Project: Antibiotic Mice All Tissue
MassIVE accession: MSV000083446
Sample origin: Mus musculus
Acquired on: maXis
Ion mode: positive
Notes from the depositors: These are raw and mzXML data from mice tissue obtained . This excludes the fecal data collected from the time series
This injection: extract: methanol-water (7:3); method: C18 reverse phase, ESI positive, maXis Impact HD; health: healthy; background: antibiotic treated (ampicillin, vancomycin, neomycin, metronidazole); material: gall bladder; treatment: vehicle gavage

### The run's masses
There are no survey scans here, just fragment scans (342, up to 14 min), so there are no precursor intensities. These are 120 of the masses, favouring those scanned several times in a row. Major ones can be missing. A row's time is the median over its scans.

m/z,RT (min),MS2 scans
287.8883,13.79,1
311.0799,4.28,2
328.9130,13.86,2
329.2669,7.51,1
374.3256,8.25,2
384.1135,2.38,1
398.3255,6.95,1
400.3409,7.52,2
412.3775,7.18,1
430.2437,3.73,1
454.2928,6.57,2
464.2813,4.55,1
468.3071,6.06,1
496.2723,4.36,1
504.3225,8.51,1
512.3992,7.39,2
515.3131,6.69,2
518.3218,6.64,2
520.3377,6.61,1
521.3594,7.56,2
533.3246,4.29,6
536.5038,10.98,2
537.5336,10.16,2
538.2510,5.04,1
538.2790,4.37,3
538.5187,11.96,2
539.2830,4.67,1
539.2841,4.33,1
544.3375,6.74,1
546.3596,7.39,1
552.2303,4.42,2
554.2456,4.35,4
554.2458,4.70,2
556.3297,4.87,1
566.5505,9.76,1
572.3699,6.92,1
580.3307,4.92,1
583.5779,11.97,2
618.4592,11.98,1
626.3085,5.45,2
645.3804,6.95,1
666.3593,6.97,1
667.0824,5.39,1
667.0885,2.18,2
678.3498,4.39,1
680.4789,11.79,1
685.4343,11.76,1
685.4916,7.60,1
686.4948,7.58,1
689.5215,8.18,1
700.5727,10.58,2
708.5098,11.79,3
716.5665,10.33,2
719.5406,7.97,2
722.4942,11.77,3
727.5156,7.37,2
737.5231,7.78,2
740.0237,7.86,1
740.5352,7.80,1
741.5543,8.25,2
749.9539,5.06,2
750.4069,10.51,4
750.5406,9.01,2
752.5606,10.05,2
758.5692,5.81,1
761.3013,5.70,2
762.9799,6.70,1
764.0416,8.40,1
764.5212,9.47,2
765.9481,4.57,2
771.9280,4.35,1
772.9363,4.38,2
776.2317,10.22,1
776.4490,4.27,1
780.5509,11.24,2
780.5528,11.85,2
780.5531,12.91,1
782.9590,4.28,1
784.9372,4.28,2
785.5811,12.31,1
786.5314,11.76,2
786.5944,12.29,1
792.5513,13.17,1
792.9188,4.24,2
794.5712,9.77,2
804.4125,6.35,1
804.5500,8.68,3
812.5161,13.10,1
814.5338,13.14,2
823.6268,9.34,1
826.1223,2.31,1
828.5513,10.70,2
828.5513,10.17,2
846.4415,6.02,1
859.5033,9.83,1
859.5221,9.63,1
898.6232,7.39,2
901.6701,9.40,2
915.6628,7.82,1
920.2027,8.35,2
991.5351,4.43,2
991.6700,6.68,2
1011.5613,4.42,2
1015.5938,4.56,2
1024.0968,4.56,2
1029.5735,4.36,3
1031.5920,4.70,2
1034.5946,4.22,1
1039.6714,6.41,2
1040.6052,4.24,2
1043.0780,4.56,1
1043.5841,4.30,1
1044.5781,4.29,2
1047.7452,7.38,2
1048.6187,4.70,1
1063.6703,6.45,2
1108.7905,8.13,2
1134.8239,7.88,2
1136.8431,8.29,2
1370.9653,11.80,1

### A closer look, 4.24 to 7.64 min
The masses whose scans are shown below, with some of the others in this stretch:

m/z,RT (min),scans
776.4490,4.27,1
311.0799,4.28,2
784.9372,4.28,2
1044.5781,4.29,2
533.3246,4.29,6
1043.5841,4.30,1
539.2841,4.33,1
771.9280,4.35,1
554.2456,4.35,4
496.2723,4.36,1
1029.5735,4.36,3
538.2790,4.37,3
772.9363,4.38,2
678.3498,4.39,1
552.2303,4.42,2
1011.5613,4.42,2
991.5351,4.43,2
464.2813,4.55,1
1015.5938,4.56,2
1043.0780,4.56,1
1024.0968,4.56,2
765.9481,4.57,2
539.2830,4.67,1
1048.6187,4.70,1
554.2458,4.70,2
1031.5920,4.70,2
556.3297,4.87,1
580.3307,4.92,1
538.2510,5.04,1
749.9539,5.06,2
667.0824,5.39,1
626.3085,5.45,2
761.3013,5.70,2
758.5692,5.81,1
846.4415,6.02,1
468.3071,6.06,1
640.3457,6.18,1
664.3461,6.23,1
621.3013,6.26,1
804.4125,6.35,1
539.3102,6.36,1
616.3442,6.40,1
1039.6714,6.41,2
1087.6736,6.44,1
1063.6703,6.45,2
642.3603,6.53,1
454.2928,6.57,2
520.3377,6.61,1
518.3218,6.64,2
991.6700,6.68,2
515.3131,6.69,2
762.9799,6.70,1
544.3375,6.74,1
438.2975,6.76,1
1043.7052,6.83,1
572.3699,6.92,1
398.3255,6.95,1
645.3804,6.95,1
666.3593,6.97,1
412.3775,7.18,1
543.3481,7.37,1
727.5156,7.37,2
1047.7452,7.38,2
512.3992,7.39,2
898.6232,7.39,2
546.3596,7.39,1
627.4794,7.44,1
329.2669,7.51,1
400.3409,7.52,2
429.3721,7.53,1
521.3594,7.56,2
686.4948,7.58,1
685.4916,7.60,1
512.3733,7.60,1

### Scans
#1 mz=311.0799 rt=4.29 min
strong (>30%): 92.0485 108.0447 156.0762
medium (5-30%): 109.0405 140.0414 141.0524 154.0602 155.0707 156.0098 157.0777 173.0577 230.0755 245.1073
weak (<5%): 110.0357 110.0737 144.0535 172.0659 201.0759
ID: C12H14N4O4S, [M+H]+: Sulfadimethoxine or an isomer (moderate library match). COc1cc(NS(=O)(=O)c2ccc(N)cc2)nc(OC)n1. Belongs to Benzene and substituted derivatives.
Peaks: 201.0759 C10H9N4O+ loss of C2H6O3S; 173.0577 C9H7N3O+•; 156.0762 C6H10N3O2+ loss of C6H5NO2S; 156.0098 C6H6NO2S+ loss of C6H9N3O2; 155.0707 C8H11O3+ loss of C4H4N4OS; 154.0602 C6H8N3O2+ loss of C6H7NO2S; 141.0524 C5H7N3O2+•; 108.0447 C6H6NO+; 92.0485 C6H6N+

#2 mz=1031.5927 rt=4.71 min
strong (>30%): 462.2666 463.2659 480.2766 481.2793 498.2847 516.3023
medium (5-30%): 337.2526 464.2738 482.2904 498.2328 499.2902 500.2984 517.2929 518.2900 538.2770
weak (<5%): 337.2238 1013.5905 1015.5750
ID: Ion formula probably C52H91N2O14S2+. Class: Steroids and steroid derivatives.

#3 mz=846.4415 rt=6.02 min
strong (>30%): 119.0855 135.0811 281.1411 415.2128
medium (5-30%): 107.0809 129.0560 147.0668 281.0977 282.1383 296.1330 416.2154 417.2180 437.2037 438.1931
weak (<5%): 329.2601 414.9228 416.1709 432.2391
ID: Ion formula probably C48H64NO12+. This ion alone may not settle the call.
Peaks: 438.1931 C18H32NO11+; 437.2037 C22H31NO8+•; 416.1709 C22H26NO7+; 296.1330 C11H22NO8+; 281.1411 C18H19NO2+•; 119.0855 C9H11+

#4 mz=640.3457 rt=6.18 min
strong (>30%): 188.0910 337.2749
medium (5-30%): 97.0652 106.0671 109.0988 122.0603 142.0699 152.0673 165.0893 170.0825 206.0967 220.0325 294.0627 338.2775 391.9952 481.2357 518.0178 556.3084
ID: [M+H]+ of C29H54NO12P; a weak lead is CCCCCC=CCC=CCCCCCCCC(=O)OCC(O)COP(=O)(O)OCCNCC1(O)OCC(O)C(O)C1O or something close to it. Class: Glycerophospholipids.
Chance of each structure for C29H54NO12P [M+H]+: CCCCCC=CCC=CCCCCCCCC(=O)OCC(O)COP(=O)(O)OCCNCC1(O)OCC(O)C(O)C1O: 0.44; CCCCCC=CCC=CCCCCCCCC(=O)OC(CO)COP(=O)(O)OCCNCC1(O)OCC(O)C(O)C1O: 0.27; Hexosyl LPE 18:2, CCCCCC=CCC=CCCCCCCCC(=O)OC(CO)COP(=O)(O)OCCNC1OC(CO)C(O)C(O)C1O: 0.06; none of these: 0.23
Peaks: 481.2357 C18H42O12P+ loss of C11H13N; 206.0967 C15H12N+; 188.0910 C8H14NO4+; 165.0893 C10H13O2+; 122.0603 C7H8NO+; 97.0652 C6H9O+

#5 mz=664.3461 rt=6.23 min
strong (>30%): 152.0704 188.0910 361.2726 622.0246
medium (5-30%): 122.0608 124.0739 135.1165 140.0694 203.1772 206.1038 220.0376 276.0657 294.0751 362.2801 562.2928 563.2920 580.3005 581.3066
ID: Ion C31H55NO12P+, likely [M+H]+ of C31H54NO12P; structure open.
Chance of each structure for C31H54NO12P [M+H]+: CCCCCC=CCC=CCC=CCC=CCCCC(=O)OC(CO)COP(=O)(O)OCCNCC1(O)OCC(O)C(O)C1O (in silico): 0.13; CCCCCC=CCC=CCC=CCC=CCCCC(=O)OCC(O)COP(=O)(O)OCCNCC1(O)OCC(O)C(O)C1O (in silico): 0.06; none of these: 0.81
Peaks: 581.3066 C27H50O11P+ loss of C4H5NO; 580.3005 C30H47NO8P+; 361.2726 C23H37O3+; 294.0751 C17H12NO4+; 276.0657 C17H10NO3+; 203.1772 C15H23+; 188.0910 C8H14NO4+; 152.0704 C8H10NO2+; 140.0694 C7H10NO2+; 135.1165 C10H15+

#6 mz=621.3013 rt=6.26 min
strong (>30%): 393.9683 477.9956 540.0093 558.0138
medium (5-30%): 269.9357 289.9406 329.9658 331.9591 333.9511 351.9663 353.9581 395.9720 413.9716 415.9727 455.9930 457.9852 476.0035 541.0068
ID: The ion is C29H50O12P+. A better scan would help confirm this. Some main peaks are unassigned, so the spectrum may be mixed.

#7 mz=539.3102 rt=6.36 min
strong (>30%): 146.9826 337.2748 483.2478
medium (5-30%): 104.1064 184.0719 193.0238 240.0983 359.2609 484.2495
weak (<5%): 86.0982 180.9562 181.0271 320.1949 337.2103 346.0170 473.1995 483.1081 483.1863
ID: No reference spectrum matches. No formula scored well. Losses from the precursor: C4H8 to 483.2478. Small ions: 104.1064 C5H14NO+.

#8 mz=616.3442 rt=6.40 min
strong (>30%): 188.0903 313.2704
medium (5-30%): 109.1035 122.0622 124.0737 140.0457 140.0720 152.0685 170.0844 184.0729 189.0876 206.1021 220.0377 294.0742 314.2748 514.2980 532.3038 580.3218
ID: Ion C27H55NO12P+, likely [M+H]+ of C27H54NO12P; structure open. Class: Glycerophospholipids.
Chance of each structure for C27H54NO12P [M+H]+: CCCCCCCCCCCCCCCC(=O)OCC(O)COP(=O)(O)OCCNCC1(O)OCC(O)C(O)C1O: 0.41; CCCCCCCCCCCCCCCC(=O)OC(CO)COP(=O)(O)OCCNCC1(O)OCC(O)C(O)C1O: 0.13; none of these: 0.46
Peaks: 580.3218 C27H51NO10P+ loss of 2 H2O; 532.3038 C26H47NO8P+; 514.2980 C26H44NO9+; 313.2704 C19H37O3+; 206.1021 C8H16NO5+; 188.0903 C8H14NO4+; 184.0729 C5H15NO4P+; 140.0457 C3H11NO3P+

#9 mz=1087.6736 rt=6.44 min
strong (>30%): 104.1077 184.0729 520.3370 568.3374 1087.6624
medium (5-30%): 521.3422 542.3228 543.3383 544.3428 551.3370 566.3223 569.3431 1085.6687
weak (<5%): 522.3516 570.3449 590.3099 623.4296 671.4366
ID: The ion is C56H101N2O14P2+. A better scan would help confirm this. Some main peaks are unassigned, so the spectrum may be mixed.

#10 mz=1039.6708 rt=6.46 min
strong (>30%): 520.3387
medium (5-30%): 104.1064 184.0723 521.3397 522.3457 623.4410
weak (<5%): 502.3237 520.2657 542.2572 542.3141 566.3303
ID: Ion formula probably C52H101N2O14P2+. Some main peaks are unassigned, so the spectrum may be mixed.

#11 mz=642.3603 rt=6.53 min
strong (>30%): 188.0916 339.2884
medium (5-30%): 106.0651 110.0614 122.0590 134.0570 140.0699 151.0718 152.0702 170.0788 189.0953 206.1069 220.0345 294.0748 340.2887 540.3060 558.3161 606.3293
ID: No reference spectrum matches. No formula scored well. Small ions: 106.0651 C7H8N+.

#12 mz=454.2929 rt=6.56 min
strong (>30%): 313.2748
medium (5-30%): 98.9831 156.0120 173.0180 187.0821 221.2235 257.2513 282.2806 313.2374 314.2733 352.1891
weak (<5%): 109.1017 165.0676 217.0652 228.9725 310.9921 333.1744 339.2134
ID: Lipid: LPE 16:0 (C21H44NO7P, [M+H]+). Branching and the place of the chain on the backbone are not determined.
Peaks: 352.1891 C15H31NO6P+ loss of C6H14O; 313.2374 C18H33O4+; 165.0676 C6H14O3P+; 109.1017 C8H13+; 98.9831 H4O4P+

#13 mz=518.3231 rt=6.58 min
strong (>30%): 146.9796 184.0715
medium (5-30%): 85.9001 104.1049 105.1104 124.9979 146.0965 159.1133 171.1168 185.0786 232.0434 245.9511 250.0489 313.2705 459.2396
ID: The ion is C24H50NNaO7P+. Class: Glycerophospholipids.
Peaks: 313.2705 C19H37O3+; 185.0786 C7H14NaO4+; 171.1168 C13H15+; 146.0965 C10H12N+

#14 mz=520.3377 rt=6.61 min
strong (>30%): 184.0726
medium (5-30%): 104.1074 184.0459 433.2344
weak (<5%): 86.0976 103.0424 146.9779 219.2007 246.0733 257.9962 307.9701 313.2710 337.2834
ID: Likely the lipid LPC 18:2 (C26H50NO7P, [M+H]+).
Peaks: 433.2344 C21H38O7P+ loss of C5H13N; 313.2710 C19H37O3+; 246.0733 C6H17NO7P+; 184.0726 C5H15NO4P+; 104.1074 C5H14NO+

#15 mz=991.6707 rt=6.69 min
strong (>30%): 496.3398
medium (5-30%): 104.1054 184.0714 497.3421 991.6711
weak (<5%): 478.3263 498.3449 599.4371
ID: The ion is C48H101N2O14P2+. Class: Glycerophospholipids.
Peaks: 991.6711 C48H101N2O14P2+ precursor; 184.0714 C5H15NO4P+; 104.1054 C5H14NO+

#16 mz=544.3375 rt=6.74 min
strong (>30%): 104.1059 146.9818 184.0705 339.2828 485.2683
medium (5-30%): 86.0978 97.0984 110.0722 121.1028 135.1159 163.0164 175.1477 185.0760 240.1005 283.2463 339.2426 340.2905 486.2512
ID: Ion formula probably C26H52NNaO7P+. Class: Glycerophospholipids.
Peaks: 175.1477 C13H19+; 146.9818 C2H5NaO4P+; 135.1159 C10H15+; 104.1059 C5H14NO+

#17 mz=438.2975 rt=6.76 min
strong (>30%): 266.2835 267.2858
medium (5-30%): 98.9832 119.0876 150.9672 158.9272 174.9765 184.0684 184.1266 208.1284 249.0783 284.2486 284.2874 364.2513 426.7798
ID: Tentatively the lipid LPE O-16:1 (C21H44NO6P, [M+H]+). A better scan would help confirm this.
Peaks: 266.2835 C18H36N+ loss of C3H9O6P; 98.9832 H4O4P+

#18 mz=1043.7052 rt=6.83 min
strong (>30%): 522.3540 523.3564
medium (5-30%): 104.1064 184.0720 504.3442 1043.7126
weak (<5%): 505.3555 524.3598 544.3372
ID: The ion is C52H105N2O14P2+. Some main peaks are unassigned, so the spectrum may be mixed.

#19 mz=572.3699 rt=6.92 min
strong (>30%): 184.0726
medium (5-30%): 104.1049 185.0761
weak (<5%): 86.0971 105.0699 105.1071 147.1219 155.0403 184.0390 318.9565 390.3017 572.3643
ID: Tentatively the lipid LPC 22:4 (C30H54NO7P, [M+H]+).
Peaks: 572.3643 C30H55NO7P+ precursor; 184.0726 C5H15NO4P+; 184.0390 C11H6NO2+

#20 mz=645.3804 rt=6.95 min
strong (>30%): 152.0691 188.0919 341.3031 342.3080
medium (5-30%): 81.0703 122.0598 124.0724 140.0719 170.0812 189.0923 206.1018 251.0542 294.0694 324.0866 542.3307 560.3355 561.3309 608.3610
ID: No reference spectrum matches. No formula scored well. Small ions: 170.0812 C8H12NO3+, 81.0703 C6H9+.

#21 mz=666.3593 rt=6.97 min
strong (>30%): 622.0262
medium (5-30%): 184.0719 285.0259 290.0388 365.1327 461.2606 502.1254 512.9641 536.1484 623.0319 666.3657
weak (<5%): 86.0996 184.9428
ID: Ion formula probably C29H58NNaO12P+. A better scan would help confirm this. Some main peaks are unassigned, so the spectrum may be mixed.

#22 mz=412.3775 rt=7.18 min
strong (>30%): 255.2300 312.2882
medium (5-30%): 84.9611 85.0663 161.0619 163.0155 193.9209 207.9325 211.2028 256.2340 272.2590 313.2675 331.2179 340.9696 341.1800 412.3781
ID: Ion C25H50NO3+, likely [M+H]+ of C25H49NO3; structure open. Class: Fatty Acyls. A better scan would help confirm this.
Chance of each structure for C25H49NO3 [M+H]+: CCCCCCCCCCCCCC(=O)OCCN1C(C)(C)CC(O)CC1(C)C (in silico): 0.16; none of these: 0.84
Peaks: 412.3781 C25H50NO3+ precursor; 312.2882 C19H38NO2+ loss of C6H12O; 272.2590 C16H34NO2+ loss of C9H16O; 255.2300 C16H31O2+ loss of C9H19NO

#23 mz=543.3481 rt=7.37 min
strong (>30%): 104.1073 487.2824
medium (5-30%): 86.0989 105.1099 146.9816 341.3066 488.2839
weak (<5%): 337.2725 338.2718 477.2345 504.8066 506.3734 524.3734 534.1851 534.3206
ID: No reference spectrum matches. No formula scored well. Losses from the precursor: C4H8 to 487.2824. Small ions: 104.1073 C5H14NO+.

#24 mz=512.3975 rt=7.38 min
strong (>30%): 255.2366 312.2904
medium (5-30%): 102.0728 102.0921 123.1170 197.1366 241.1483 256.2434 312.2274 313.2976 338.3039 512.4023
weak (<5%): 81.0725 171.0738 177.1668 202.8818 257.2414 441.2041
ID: Ion formula probably C29H54NO6+. A better scan would help confirm this.
Peaks: 338.3039 C21H40NO2+ loss of C8H14O4; 312.2904 C19H38NO2+; 123.1170 C9H15+

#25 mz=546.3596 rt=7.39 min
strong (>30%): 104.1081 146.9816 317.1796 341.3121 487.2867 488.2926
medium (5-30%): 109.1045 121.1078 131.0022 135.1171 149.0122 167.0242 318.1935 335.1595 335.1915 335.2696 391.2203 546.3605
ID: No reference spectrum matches. No formula scored well. Losses from the precursor: C3H9N to 487.2867. Small ions: 135.1171 C10H15+.

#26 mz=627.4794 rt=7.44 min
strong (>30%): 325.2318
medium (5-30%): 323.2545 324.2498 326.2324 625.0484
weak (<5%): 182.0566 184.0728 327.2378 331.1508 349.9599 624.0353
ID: Ion formula probably C34H68NaO8+.
Peaks: 325.2318 C17H34NaO4+

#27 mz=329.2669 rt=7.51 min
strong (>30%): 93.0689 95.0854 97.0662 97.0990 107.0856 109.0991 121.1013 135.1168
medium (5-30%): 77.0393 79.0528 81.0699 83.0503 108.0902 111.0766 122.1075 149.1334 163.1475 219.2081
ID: Ion formula probably C19H37O4+. This spectrum alone may not be enough to confirm it.
Peaks: 163.1475 C12H19+; 135.1168 C10H15+; 121.1013 C9H13+; 107.0856 C8H11+; 95.0854 C7H11+; 93.0689 C7H9+; 81.0699 C6H9+; 79.0528 C6H7+; 77.0393 C6H5+

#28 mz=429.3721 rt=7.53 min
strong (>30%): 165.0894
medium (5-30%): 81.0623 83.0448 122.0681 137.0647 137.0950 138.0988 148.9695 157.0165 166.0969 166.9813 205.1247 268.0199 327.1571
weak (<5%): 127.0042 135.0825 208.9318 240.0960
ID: Ion formula probably C29H49O2+. A better scan would help confirm this.
Peaks: 165.0894 C10H13O2+; 137.0950 C9H13O+

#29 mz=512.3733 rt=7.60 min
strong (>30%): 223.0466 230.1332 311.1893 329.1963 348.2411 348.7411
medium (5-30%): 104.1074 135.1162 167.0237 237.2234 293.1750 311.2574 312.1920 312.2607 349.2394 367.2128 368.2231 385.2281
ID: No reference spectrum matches. No formula scored well. Small ions: 135.1162 C10H15+, 104.1074 C5H14NO+.

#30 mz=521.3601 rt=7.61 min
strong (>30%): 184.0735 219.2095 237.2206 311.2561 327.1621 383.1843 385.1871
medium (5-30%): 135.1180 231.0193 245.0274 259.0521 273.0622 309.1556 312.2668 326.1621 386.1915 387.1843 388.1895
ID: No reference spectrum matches. No formula scored well.

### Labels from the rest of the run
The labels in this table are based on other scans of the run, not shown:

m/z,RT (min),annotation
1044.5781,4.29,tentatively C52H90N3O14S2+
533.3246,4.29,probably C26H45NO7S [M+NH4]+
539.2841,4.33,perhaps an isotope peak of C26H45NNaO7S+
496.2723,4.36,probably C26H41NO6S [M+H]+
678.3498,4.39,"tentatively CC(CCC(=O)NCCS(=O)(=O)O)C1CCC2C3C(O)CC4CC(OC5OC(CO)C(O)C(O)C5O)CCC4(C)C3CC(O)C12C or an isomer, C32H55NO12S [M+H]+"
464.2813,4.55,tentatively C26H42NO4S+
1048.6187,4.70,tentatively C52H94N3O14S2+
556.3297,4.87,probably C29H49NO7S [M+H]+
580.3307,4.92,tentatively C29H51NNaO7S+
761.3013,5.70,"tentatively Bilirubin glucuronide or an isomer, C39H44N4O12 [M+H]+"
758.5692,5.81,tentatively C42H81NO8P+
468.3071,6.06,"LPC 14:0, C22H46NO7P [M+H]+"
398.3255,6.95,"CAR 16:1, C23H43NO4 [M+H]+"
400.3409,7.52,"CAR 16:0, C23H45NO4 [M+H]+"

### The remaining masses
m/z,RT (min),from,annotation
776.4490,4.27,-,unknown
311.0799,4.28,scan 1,"tentatively Sulfadimethoxine or an isomer, C12H14N4O4S [M+H]+, often an added standard"
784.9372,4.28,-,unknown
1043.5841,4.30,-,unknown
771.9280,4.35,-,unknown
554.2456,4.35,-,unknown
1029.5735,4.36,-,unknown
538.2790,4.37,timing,probably [M+Na]+ of the molecule that gives 533.3246 (C26H45NO7S)
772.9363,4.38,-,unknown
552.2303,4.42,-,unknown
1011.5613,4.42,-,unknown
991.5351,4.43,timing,probably [2M+H]+ of the molecule that gives 496.2723 (C26H41NO6S)
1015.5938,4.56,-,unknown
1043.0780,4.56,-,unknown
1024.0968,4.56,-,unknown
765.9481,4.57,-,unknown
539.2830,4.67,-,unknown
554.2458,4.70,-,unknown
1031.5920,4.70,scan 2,tentatively C52H91N2O14S2+
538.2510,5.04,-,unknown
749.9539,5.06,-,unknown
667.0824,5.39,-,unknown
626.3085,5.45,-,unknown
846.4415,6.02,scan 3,tentatively C48H64NO12+
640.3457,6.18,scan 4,"tentatively CCCCCC=CCC=CCCCCCCCC(=O)OCC(O)COP(=O)(O)OCCNCC1(O)OCC(O)C(O)C1O or an isomer, C29H54NO12P [M+H]+"
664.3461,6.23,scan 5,probably C31H54NO12P [M+H]+
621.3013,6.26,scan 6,probably C29H50O12P+ (the spectrum may be mixed)
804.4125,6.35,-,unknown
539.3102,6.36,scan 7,unknown
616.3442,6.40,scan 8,probably C27H54NO12P [M+H]+
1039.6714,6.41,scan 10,tentatively C52H101N2O14P2+ (the spectrum may be mixed)
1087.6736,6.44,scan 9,probably C56H101N2O14P2+ (the spectrum may be mixed)
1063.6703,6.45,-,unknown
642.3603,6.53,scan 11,unknown
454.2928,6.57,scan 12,"LPE 16:0, C21H44NO7P [M+H]+"
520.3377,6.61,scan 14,"likely LPC 18:2, C26H50NO7P [M+H]+"
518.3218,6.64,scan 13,C24H50NNaO7P+
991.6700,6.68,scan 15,C48H101N2O14P2+
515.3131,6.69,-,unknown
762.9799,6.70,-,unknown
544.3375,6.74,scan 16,tentatively C26H52NNaO7P+
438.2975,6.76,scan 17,"tentatively LPE O-16:1, C21H44NO6P [M+H]+"
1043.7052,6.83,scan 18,probably C52H105N2O14P2+ (the spectrum may be mixed)
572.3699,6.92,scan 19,"tentatively LPC 22:4, C30H54NO7P [M+H]+"
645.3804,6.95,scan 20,unknown
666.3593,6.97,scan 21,tentatively C29H58NNaO12P+ (the spectrum may be mixed)
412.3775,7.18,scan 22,probably C25H49NO3 [M+H]+
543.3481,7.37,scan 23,unknown
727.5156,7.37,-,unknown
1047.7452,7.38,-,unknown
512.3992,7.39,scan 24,tentatively C29H54NO6+
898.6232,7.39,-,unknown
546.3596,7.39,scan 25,unknown
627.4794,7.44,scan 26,tentatively C34H68NaO8+
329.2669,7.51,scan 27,tentatively C19H37O4+
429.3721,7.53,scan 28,tentatively C29H49O2+
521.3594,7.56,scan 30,unknown
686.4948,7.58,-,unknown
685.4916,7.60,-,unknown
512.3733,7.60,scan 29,unknown

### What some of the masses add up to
- At 4.29 min, 2 masses probably come from one molecule, C26H45NO7S: 533.3246 [M+NH4]+ and 538.2790 [M+Na]+.
- At 4.36 min, 2 masses probably come from one molecule, C26H41NO6S: 496.2723 [M+H]+ and 991.5351 [2M+H]+.